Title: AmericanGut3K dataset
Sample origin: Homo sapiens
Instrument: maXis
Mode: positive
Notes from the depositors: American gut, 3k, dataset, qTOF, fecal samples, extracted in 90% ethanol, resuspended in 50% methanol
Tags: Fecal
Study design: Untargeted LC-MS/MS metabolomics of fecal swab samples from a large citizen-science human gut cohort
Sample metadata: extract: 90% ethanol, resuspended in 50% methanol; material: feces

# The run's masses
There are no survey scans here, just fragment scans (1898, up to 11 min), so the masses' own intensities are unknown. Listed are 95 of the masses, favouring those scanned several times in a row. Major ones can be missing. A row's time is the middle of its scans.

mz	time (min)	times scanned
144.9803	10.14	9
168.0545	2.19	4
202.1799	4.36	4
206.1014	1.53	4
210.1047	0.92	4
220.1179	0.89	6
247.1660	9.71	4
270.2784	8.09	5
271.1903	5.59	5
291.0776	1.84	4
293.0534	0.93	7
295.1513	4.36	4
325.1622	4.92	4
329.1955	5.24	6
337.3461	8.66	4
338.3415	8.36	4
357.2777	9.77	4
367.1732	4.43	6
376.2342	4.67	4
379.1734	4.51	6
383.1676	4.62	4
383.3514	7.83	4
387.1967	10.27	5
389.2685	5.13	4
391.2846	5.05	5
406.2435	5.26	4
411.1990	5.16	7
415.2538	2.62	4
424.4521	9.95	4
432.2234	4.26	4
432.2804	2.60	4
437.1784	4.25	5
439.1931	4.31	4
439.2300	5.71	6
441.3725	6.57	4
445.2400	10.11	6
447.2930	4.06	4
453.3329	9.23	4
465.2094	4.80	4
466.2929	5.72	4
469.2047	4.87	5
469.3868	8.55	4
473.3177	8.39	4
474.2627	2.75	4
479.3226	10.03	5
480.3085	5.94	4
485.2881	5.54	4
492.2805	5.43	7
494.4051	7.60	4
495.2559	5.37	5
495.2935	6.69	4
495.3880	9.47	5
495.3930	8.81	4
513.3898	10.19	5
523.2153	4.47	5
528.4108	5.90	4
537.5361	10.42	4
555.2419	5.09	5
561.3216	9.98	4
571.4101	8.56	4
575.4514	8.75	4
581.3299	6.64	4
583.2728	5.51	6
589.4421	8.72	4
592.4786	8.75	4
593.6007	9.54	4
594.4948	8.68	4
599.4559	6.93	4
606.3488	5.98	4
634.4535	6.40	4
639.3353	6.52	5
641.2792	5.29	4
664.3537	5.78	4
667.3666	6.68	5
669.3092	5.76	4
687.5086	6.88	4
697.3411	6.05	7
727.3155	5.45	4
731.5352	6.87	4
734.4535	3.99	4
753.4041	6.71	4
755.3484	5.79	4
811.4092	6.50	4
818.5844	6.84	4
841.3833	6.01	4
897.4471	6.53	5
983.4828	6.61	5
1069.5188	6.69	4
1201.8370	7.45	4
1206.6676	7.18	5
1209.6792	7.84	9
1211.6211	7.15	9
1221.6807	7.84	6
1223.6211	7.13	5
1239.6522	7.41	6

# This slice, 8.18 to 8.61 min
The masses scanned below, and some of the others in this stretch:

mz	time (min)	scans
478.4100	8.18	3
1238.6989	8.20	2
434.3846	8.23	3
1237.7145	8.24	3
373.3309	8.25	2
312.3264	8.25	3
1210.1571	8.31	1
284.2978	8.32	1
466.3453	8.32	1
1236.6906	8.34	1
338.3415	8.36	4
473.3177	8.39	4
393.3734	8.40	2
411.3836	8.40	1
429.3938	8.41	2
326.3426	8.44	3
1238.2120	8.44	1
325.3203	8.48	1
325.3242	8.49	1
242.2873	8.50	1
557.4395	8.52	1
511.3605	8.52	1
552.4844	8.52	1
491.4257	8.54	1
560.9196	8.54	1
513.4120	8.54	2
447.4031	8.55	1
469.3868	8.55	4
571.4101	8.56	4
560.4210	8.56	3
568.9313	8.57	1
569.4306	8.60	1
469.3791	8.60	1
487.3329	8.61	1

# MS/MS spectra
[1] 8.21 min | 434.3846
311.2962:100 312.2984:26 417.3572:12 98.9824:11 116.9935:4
Composition C24H52NO5+; not identified further. Much of the strong signal is not assigned to this ion.

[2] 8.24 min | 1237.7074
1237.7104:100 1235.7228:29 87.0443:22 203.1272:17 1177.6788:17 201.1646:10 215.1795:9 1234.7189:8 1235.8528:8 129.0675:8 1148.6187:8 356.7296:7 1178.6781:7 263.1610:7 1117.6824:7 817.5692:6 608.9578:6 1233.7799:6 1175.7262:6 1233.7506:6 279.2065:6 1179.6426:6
Mass differences fit C2H4O2 to 1177.6788. Fragments with one fitting formula: 87.0443 C4H7O2+.

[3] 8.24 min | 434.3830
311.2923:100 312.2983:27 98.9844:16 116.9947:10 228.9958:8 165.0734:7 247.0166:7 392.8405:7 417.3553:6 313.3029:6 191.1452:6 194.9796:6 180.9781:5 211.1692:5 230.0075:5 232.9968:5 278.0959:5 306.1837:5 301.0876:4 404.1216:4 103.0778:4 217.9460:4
Assigned ions: 417.3553 C24H49O5+, 211.1692 C13H23O2+. Composition C24H52NO5+; not identified further. Much of the strong signal is not assigned to this ion.

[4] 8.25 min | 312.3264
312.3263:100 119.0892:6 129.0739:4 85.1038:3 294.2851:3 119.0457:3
Tentative composition C20H42NO+.

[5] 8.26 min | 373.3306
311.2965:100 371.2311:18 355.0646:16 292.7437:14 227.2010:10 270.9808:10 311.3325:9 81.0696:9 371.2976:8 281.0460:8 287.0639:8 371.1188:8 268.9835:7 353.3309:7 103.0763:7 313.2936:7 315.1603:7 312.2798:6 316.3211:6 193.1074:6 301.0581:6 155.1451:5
Fragment formulas: 227.2010 C14H27O2+, 81.0696 C6H9+. Ion C22H45O4+, likely [M+H]+ of C22H44O4; structure open.

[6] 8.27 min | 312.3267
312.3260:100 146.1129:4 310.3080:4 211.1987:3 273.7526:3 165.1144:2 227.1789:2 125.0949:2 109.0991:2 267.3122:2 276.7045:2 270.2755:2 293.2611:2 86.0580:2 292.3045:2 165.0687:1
Composition C20H42NO+; not identified further. A better scan would help confirm this.

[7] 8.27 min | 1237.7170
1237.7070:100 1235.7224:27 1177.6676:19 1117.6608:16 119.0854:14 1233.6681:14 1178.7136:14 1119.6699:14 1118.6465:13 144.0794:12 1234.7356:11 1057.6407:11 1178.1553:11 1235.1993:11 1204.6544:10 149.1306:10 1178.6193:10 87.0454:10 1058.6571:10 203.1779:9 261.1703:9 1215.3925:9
Fragments with one fitting formula: 119.0854 C9H11+.

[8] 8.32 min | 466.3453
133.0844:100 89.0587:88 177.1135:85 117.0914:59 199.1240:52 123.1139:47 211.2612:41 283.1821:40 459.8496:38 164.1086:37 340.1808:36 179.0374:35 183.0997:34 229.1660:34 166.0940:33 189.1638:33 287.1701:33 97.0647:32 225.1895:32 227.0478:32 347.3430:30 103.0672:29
Fragments with one fitting formula: 117.0914 C6H13O2+, 89.0587 C4H9O2+. Possible markers: 89.0587 (polyethylene glycol unit).

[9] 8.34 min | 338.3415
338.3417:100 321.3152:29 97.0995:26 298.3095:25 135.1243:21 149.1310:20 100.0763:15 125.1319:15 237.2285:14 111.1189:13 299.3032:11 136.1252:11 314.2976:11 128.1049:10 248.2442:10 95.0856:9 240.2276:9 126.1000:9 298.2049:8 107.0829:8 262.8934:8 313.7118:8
Ion C22H44NO+, likely [M+H]+ of C22H43NO; structure open.

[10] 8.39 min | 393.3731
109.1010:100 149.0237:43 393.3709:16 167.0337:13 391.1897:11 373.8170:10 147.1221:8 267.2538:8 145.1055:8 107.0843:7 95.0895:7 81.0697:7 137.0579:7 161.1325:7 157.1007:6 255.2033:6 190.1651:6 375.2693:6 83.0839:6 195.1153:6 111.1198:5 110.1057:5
Tentative composition C26H49O2+. A better scan would help confirm this.

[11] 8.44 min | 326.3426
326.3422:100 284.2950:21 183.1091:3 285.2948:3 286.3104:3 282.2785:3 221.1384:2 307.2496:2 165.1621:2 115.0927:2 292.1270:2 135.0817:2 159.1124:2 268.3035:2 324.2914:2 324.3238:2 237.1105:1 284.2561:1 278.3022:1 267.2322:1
Composition C21H44NO+; not identified further. A better scan would help confirm this.
Candidates for C21H43NO [M+H]+, with the chance of each: N-propyloctadecanamide, CCCCCCCCCCCCCCCCCC(=O)NCCC (14%); other (86%)

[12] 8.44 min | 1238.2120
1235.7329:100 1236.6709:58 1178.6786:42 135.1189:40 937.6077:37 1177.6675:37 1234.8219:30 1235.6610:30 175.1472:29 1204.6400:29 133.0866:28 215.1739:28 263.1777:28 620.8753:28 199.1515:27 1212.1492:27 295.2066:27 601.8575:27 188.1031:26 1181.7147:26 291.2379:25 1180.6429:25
Unassigned.

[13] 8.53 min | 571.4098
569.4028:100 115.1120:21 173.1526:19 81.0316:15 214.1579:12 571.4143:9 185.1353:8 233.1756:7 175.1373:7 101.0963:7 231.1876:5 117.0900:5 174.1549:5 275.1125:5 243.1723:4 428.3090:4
Fragments with one fitting formula: 115.1120 C7H15O+, 101.0963 C6H13O+.

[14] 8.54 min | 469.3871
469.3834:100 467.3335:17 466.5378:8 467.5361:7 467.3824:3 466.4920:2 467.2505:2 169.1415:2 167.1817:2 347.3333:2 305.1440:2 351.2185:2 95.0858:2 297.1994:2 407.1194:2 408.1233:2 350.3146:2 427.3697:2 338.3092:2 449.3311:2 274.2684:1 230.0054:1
Tentative composition C26H54NaO5+. This ion alone may not settle the call.

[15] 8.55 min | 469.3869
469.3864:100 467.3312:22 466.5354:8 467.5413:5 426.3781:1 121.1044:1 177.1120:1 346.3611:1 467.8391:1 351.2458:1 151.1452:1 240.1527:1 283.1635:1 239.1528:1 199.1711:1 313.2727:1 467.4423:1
Tentative composition C26H54NaO5+. This ion alone may not settle the call.

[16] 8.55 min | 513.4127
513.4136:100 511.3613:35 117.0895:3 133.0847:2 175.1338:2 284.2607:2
Tentative composition C28H58NaO6+. This ion alone may not settle the call.

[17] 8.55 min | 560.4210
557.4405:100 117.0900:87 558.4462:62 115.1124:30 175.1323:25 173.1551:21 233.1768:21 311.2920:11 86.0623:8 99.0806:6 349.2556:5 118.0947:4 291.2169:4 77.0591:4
Fragments with one fitting formula: 115.1124 C7H15O+, 99.0806 C6H11O+.

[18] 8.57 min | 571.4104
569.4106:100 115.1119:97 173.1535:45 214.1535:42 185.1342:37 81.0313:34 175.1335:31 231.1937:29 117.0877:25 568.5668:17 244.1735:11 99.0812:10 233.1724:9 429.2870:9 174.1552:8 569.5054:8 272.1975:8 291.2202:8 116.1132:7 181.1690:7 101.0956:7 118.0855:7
Fragments with one fitting formula: 118.0855 C5H12NO2+, 115.1119 C7H15O+, 99.0812 C6H11O+.

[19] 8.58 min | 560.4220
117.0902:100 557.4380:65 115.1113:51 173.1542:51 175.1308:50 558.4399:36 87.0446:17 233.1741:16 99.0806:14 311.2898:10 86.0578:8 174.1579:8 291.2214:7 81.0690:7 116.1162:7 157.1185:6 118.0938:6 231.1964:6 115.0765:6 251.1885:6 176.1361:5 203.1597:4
Fragments with one fitting formula: 173.1542 C10H21O2+, 99.0806 C6H11O+, 87.0446 C4H7O2+, 81.0690 C6H9+.

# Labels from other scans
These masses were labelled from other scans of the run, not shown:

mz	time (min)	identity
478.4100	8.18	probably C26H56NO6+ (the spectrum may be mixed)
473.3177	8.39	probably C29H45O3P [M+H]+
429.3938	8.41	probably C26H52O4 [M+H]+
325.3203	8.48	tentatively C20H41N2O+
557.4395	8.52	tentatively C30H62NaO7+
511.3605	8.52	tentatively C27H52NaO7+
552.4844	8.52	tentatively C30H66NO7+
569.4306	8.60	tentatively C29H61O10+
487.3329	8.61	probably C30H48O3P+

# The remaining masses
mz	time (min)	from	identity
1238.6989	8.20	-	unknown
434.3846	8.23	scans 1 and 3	probably C24H52NO5+ (the spectrum may be mixed)
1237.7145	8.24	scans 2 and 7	unknown
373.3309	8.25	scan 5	probably C22H44O4 [M+H]+
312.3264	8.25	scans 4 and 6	tentatively C20H42NO+
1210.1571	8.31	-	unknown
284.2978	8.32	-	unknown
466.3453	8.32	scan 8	unknown
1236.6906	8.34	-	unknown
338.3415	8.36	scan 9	probably C22H43NO [M+H]+
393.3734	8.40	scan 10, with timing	probably [M+H-2H2O]+ of the molecule that gives 429.3938 (C26H52O4)
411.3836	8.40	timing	probably [M+H-H2O]+ of the molecule that gives 429.3938 (C26H52O4)
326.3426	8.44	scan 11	probably C21H44NO+
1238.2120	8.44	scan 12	unknown
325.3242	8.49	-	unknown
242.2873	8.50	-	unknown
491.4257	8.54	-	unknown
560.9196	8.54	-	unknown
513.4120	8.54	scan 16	tentatively C28H58NaO6+
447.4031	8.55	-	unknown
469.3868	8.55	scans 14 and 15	tentatively C26H54NaO5+
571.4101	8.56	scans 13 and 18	unknown
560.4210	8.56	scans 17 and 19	unknown
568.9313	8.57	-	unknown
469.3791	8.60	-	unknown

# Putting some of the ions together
- At 8.41 min, 3 masses probably come from one molecule, C26H52O4: 429.3938 [M+H]+, 411.3836 [M+H-H2O]+ and 393.3734 [M+H-2H2O]+.